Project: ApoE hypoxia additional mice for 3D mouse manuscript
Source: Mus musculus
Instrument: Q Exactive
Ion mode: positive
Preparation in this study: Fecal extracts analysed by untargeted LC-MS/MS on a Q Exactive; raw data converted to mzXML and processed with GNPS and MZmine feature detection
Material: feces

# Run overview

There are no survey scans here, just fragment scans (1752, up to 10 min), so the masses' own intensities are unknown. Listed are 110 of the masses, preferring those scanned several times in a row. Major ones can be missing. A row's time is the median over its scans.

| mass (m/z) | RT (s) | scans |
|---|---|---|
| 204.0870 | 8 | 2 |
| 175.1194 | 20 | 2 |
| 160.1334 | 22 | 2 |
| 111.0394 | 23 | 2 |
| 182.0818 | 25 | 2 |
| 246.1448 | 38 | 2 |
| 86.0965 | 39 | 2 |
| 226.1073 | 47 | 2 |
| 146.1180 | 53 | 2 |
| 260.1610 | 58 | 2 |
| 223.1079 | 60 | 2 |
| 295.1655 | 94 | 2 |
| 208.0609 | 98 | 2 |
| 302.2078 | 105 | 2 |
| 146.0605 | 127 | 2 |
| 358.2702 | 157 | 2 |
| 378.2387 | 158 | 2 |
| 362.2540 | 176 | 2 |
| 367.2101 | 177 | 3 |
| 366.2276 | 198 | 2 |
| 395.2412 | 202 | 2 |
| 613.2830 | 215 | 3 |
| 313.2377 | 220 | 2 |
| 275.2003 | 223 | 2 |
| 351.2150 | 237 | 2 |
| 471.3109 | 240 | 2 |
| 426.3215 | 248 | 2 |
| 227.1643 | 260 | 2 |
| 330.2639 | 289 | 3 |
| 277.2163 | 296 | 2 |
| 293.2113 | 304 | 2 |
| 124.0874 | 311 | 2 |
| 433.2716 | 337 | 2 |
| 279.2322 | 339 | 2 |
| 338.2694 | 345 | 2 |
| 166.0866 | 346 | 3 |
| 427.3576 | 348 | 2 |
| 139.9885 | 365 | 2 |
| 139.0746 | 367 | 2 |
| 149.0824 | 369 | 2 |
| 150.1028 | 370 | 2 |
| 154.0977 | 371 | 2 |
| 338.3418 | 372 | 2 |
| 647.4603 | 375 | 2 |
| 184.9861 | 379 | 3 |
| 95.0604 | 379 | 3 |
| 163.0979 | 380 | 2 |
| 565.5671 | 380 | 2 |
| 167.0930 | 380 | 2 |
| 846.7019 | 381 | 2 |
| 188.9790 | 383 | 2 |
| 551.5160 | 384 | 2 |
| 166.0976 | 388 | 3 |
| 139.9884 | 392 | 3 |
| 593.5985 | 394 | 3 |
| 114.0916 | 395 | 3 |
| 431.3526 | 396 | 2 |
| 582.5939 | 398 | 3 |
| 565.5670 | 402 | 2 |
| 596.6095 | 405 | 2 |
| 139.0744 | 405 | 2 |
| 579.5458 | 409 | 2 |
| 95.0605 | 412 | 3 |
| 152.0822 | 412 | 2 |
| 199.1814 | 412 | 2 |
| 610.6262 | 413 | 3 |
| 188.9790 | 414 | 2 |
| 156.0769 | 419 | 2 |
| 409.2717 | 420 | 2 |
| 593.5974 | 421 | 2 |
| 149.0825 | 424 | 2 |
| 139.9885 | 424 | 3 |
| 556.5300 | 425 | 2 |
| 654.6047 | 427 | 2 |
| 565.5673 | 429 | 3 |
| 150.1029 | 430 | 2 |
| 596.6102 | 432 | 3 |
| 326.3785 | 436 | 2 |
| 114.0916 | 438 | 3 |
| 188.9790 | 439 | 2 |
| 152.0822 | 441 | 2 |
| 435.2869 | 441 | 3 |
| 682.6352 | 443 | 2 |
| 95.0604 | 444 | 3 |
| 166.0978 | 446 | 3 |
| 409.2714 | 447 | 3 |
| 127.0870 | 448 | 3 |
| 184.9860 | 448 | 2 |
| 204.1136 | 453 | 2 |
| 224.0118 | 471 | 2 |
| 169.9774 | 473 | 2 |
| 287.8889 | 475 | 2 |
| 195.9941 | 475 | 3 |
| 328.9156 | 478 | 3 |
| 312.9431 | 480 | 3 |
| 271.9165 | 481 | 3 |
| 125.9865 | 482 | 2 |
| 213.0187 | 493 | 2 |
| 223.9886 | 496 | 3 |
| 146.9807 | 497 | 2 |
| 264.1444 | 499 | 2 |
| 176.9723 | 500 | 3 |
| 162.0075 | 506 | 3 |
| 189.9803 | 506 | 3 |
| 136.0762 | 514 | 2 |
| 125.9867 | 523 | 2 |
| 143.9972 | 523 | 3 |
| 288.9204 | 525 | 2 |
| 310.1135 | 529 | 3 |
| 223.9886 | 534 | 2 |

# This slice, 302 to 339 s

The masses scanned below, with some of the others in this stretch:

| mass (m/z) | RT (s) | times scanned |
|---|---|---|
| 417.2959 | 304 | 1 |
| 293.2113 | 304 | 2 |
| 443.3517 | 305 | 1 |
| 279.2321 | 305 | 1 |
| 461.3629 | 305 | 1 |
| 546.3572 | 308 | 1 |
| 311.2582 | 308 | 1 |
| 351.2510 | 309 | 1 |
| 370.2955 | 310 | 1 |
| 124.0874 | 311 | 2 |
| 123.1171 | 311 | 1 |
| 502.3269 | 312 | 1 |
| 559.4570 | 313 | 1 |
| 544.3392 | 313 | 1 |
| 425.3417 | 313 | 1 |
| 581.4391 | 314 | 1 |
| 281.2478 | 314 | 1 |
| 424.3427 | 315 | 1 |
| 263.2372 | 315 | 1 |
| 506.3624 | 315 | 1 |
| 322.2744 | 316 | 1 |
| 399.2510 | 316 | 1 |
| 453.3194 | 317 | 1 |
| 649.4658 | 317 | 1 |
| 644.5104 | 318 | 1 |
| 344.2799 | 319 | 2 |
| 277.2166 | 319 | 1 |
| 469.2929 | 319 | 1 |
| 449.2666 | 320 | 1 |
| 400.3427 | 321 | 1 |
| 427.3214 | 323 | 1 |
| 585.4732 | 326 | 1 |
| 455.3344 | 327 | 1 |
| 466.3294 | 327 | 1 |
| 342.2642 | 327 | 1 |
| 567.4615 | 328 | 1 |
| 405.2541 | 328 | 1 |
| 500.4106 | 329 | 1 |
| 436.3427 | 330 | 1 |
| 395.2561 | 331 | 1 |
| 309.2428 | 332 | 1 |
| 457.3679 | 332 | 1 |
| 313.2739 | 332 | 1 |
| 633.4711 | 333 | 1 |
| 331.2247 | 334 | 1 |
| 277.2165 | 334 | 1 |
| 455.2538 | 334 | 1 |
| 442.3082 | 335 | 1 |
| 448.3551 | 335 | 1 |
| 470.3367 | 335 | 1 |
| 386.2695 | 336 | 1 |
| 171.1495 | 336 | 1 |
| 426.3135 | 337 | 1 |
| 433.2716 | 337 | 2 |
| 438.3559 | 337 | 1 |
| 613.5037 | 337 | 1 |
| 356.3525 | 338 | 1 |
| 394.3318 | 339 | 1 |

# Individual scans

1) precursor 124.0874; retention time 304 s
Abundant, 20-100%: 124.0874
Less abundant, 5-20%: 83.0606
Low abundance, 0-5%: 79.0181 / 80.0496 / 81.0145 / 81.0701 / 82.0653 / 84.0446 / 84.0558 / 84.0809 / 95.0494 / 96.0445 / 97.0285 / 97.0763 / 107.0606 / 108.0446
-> The ion is C6H10N3+.

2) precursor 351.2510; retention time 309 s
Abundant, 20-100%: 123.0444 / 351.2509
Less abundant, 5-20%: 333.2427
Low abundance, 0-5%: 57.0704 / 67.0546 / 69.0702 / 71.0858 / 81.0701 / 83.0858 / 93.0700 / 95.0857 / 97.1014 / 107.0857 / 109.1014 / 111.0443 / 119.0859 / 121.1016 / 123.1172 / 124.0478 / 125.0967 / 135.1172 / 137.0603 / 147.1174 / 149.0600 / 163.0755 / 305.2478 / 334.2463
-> Ion C19H36NaO4+, likely [M+Na]+ of C19H36O4; structure open. Another ion of the same compound would help confirm this.

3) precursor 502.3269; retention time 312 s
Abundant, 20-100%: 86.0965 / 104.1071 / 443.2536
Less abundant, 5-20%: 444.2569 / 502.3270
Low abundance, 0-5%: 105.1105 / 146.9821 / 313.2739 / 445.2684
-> Ion C24H50NNaO6P+, likely [M+Na]+ of C24H50NO6P; structure open.

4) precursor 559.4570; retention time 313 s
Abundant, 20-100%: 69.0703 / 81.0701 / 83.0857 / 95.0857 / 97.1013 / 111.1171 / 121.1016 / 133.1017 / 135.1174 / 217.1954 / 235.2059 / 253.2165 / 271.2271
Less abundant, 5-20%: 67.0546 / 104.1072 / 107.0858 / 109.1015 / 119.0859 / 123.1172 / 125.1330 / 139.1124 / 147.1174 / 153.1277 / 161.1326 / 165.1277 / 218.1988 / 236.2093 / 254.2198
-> Best ion formula, uncertain: C32H63O7+.
Structure candidates for C32H62O7 [M+H]+, most likely first: O=C(O)CCCCCCCCC(O)CCCCCCOC(=O)CCCCCCCCC(O)CCCCCCO 0.07; O=C(O)CCCCCCCCC(CCCCCCO)OC(=O)CCCCCCCCC(O)CCCCCCO 0.06; something else 0.87

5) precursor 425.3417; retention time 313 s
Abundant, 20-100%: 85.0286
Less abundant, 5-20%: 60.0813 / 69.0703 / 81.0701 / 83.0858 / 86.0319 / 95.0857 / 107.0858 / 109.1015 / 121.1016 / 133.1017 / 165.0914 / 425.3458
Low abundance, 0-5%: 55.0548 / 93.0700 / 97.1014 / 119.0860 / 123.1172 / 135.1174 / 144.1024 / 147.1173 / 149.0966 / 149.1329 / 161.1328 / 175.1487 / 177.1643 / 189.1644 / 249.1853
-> The ion is C29H45O2+. This scan alone may not settle the call.
Structure candidates for C29H44O2 [M+H]+, most likely first: CC1(C)CCC2=C(C1)C1CCC3C4(C)CCC(=O)C(C)(C)C4CCC3(C)C1(C)CC2=O (in silico) 0.10; alpha-Tocotrienol, CC(C)=CCCC(C)=CCCC(C)=CCCC1(C)CCc2c(C)c(O)c(C)c(C)c2O1 0.08; something else 0.82

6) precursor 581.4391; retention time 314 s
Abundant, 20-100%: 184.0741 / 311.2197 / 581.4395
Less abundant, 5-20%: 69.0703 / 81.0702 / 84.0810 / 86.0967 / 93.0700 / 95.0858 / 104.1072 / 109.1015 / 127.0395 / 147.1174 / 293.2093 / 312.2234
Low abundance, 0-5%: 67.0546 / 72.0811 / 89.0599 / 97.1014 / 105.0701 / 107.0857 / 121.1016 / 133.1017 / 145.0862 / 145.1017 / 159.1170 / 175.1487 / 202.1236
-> Low-mass fragments fit 127.0395 C6H7O3+, 104.1072 C5H14NO+, 95.0858 C7H11+, 86.0967 C5H12N+, 81.0702 C6H9+. Commonly read as 104.1072 (choline), though other structures fit.

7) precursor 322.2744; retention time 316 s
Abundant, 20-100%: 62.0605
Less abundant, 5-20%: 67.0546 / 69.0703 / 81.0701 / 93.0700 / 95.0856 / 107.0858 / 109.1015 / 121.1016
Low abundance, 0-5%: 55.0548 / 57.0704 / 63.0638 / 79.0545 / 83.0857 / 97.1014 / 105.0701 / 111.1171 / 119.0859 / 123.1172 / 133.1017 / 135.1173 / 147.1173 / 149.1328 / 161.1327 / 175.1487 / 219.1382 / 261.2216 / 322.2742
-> A weak lead: NAE 18:3, C20H35NO2, [M+H]+.

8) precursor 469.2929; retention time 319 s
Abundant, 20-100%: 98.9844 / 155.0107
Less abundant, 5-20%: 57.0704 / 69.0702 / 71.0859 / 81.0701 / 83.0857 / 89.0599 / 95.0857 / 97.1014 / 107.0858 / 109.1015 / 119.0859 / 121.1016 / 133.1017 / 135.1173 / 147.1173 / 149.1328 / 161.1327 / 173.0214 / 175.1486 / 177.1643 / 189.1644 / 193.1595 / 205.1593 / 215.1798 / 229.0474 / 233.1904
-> A weak lead: LPG O-16:1, C22H45O8P, [M+H]+.

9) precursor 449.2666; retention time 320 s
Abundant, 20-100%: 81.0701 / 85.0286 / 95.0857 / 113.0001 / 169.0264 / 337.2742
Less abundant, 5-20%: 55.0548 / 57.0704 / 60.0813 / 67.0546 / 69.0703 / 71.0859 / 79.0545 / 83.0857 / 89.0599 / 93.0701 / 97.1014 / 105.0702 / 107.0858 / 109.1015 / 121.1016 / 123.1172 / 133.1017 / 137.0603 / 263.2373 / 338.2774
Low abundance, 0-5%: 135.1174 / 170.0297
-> Tentatively CCCCCC=CCC=CCCCCCCCC(=O)OCC(O)COP(=O)(O)OC or a related isomer (C22H41O7P, [M+H]+).

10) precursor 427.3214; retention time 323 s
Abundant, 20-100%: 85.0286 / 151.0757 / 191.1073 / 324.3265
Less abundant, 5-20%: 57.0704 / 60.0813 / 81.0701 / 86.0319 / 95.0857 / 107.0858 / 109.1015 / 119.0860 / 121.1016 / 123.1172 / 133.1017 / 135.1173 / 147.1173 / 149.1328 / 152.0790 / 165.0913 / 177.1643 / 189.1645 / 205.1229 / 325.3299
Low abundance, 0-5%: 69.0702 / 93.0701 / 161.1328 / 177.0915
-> Ion C28H43O3+, likely [M+H]+ of C28H42O3; structure open.

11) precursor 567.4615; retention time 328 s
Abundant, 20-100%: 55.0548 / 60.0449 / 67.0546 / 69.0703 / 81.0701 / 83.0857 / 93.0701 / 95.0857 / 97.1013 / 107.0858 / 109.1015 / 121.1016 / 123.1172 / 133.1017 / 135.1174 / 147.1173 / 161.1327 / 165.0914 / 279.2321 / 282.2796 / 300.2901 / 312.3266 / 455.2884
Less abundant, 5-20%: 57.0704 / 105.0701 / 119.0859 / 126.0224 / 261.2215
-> Low-mass fragments fit 109.1015 C8H13+, 95.0857 C7H11+, 81.0701 C6H9+, 67.0546 C5H7+, 60.0449 C2H6NO+.

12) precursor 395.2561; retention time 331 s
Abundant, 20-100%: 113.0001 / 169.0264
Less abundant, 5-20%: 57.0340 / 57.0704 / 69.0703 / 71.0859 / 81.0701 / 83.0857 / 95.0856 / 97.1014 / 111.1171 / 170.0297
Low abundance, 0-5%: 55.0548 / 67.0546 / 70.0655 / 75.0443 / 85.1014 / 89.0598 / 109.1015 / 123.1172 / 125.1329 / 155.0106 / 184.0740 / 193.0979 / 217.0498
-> Candidate ion formulas, none certain: C19H40O6P+, score 0.69; C24H36NaO3+, score 0.11. The first would be C19H39O6P as [M+H]+. Low-mass fragments fit 97.1014 C7H13+, 83.0857 C6H11+, 71.0859 C5H11+, 69.0703 C5H9+, 57.0704 C4H9+.

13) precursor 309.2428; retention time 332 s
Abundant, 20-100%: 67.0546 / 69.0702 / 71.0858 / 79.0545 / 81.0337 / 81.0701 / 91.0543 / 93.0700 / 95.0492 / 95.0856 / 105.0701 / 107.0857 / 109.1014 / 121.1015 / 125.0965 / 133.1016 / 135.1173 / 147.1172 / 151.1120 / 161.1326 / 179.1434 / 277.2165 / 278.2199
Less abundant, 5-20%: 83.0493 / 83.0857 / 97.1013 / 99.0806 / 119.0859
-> Likely the lipid FA 18:3;O methyl ester (C19H32O3, [M+H]+).

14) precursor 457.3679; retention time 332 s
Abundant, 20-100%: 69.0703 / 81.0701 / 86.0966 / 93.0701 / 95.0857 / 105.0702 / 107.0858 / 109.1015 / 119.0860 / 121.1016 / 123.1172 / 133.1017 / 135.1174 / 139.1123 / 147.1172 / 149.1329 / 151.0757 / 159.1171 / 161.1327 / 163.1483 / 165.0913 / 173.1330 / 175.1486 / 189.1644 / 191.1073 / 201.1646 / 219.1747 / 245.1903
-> Low-mass fragments fit 135.1174 C10H15+, 121.1016 C9H13+, 109.1015 C8H13+, 107.0858 C8H11+, 95.0857 C7H11+.

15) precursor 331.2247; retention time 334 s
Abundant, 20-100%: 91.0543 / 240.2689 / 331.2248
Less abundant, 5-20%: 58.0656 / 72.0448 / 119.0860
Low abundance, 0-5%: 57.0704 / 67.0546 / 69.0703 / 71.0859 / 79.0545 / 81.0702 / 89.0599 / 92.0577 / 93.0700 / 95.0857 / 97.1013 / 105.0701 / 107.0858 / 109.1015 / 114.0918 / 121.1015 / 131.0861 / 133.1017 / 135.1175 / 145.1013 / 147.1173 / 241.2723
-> Comes out with scan 13, and together they fit one molecule, C19H32O3, as [M+H]+ there and [M+Na]+ here. That would make the ion C19H32NaO3+.

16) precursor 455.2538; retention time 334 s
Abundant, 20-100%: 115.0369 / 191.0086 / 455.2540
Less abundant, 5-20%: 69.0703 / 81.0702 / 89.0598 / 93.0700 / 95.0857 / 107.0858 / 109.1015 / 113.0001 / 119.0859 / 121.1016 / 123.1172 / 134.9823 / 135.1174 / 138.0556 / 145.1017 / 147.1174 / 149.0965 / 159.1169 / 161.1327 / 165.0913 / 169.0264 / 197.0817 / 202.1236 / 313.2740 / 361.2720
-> Low-mass fragments fit 138.0556 C7H8NO2+, 109.1015 C8H13+, 95.0857 C7H11+, 81.0702 C6H9+, 69.0703 C5H9+.

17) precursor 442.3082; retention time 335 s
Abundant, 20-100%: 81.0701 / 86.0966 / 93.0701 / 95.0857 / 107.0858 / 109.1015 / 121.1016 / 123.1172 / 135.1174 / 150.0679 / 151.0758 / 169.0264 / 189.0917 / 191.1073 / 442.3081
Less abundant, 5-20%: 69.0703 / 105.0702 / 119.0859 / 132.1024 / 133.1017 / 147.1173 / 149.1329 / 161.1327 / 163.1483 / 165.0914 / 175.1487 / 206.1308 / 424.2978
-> Candidate ion formulas, none certain: C24H45NO4P+, score 0.61; C26H40N3O3+, score 0.12. The first would be C24H44NO4P as [M+H]+. Neutral losses: H2O to 424.2978. Low-mass fragments fit 121.1016 C9H13+, 109.1015 C8H13+, 95.0857 C7H11+, 86.0966 C5H12N+, 81.0701 C6H9+. Commonly read as 86.0966 (leucine or isoleucine immonium), though other structures fit.

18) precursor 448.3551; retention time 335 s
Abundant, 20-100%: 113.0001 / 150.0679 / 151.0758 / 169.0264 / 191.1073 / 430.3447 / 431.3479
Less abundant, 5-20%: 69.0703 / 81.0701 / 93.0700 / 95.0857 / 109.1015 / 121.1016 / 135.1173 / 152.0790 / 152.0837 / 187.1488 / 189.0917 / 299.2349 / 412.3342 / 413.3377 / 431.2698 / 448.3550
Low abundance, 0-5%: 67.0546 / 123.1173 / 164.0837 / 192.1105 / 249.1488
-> Candidate ion formulas, none certain: C24H51NO4P+, score 0.47; C26H46N3O3+, score 0.09. Neutral losses: H2O to 430.3447, 2 H2O to 412.3342. Low-mass fragments fit 135.1173 C10H15+, 121.1016 C9H13+, 109.1015 C8H13+, 95.0857 C7H11+, 81.0701 C6H9+.

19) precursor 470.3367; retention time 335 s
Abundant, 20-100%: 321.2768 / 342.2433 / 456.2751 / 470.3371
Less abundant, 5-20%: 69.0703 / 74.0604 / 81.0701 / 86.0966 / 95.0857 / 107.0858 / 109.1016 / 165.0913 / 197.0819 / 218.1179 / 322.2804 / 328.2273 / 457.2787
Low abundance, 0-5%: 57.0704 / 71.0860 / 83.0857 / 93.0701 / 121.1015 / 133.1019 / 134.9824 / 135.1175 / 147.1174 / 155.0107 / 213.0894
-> Low-mass fragments fit 109.1016 C8H13+, 95.0857 C7H11+, 86.0966 C5H12N+, 81.0701 C6H9+, 69.0703 C5H9+.

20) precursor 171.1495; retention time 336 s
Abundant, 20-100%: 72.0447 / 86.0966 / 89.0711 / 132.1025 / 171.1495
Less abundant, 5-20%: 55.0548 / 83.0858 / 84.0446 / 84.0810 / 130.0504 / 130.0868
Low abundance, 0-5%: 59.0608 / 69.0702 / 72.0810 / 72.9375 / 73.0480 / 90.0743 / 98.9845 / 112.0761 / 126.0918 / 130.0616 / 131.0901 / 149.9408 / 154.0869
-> Ion C9H19N2O+, likely [M+H]+ of C9H18N2O; structure open.
Structure candidates for C9H18N2O [M+H]+, most likely first: 3-Cyclohexyl-1,1-dimethylurea, CN(C)C(=O)NC1CCCCC1 0.44; something else 0.56

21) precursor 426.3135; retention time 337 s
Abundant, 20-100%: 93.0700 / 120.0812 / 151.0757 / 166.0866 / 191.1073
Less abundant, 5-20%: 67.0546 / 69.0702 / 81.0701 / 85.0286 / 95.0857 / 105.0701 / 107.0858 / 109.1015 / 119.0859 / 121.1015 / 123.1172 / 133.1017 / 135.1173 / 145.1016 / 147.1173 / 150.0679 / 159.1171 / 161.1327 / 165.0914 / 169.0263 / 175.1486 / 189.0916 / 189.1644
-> Candidate ion formulas, none certain: C24H45NO3P+, score 0.43. Low-mass fragments fit 135.1173 C10H15+, 120.0812 C8H10N+, 107.0858 C8H11+, 95.0857 C7H11+, 93.0700 C7H9+. Commonly read as 120.0812 (phenylalanine immonium), though other structures fit.

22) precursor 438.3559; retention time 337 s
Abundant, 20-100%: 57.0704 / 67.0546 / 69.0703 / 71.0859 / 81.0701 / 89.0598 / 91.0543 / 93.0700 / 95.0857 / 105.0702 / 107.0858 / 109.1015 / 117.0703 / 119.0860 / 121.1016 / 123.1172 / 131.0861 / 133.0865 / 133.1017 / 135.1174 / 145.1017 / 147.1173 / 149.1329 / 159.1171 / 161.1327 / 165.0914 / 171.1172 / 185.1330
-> Low-mass fragments fit 107.0858 C8H11+, 95.0857 C7H11+, 93.0700 C7H9+, 89.0598 C4H9O2+, 81.0701 C6H9+. Commonly read as 89.0598 (polyethylene glycol unit), though other structures fit.

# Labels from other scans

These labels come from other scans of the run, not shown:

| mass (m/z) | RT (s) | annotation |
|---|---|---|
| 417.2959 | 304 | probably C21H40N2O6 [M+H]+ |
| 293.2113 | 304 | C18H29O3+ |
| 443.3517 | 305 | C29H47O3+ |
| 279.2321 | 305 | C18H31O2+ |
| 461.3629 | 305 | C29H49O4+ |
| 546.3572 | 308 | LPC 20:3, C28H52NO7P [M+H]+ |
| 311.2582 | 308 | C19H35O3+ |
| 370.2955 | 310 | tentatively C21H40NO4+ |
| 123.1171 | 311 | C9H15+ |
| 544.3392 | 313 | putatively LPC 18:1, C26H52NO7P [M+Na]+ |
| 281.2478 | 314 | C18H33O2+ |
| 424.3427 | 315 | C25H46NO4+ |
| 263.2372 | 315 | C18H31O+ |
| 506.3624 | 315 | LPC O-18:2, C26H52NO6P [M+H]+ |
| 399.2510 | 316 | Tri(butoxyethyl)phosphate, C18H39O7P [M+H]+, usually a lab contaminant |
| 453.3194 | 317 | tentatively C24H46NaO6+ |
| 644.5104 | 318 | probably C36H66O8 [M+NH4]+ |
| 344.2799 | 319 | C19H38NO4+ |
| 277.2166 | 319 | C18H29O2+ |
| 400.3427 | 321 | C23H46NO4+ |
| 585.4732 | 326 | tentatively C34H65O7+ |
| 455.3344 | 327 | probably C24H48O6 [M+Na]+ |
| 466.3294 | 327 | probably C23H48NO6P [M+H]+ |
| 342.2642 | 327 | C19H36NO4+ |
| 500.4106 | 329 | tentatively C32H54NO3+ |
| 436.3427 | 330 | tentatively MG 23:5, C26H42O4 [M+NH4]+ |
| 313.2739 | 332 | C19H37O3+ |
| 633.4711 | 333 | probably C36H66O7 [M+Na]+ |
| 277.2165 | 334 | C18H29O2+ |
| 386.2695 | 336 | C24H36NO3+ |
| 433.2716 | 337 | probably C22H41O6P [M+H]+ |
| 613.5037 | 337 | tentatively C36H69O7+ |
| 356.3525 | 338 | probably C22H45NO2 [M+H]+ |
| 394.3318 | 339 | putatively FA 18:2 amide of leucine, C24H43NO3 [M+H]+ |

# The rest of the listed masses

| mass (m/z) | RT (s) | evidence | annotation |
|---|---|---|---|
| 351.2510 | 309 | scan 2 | probably C19H36O4 [M+Na]+ |
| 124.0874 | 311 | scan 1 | probably C6H10N3+ |
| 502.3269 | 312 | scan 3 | probably C24H50NO6P [M+Na]+ |
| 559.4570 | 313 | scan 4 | tentatively C32H63O7+ |
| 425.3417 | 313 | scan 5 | probably C29H45O2+ |
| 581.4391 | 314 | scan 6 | not assigned |
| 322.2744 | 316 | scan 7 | tentatively NAE 18:3, C20H35NO2 [M+H]+ |
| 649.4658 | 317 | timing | probably [M+Na]+ of the molecule that gives 644.5104 (C36H66O8) |
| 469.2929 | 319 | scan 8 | tentatively LPG O-16:1, C22H45O8P [M+H]+ |
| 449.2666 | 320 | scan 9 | tentatively CCCCCC=CCC=CCCCCCCCC(=O)OCC(O)COP(=O)(O)OC or an isomer, C22H41O7P [M+H]+ |
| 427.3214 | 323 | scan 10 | probably C28H42O3 [M+H]+ |
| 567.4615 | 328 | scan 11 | not assigned |
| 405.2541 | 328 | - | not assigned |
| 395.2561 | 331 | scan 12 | not assigned |
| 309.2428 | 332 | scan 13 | likely FA 18:3;O methyl ester, C19H32O3 [M+H]+ |
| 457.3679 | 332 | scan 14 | not assigned |
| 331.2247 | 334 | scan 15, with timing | probably [M+Na]+ of the molecule that gives 309.2428 (likely FA 18:3;O methyl ester) |
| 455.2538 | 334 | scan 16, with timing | probably [M+Na]+ of the molecule that gives 433.2716 (C22H41O6P) |
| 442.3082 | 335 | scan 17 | not assigned |
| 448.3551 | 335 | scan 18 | not assigned |
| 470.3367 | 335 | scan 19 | not assigned |
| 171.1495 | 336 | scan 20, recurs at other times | probably C9H18N2O [M+H]+ (perhaps background, or a peak's tail) |
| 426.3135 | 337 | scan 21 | not assigned |
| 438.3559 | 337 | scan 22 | not assigned |

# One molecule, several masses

- At 318 s, 2 masses probably come from one molecule, C36H66O8: 644.5104 [M+NH4]+ and 649.4658 [M+Na]+.
- At 332 s, 2 masses probably come from one molecule, likely FA 18:3;O methyl ester (C19H32O3): 309.2428 [M+H]+ and 331.2247 [M+Na]+.
- At 337 s, 2 masses probably come from one molecule, C22H41O6P: 433.2716 [M+H]+ and 455.2538 [M+Na]+.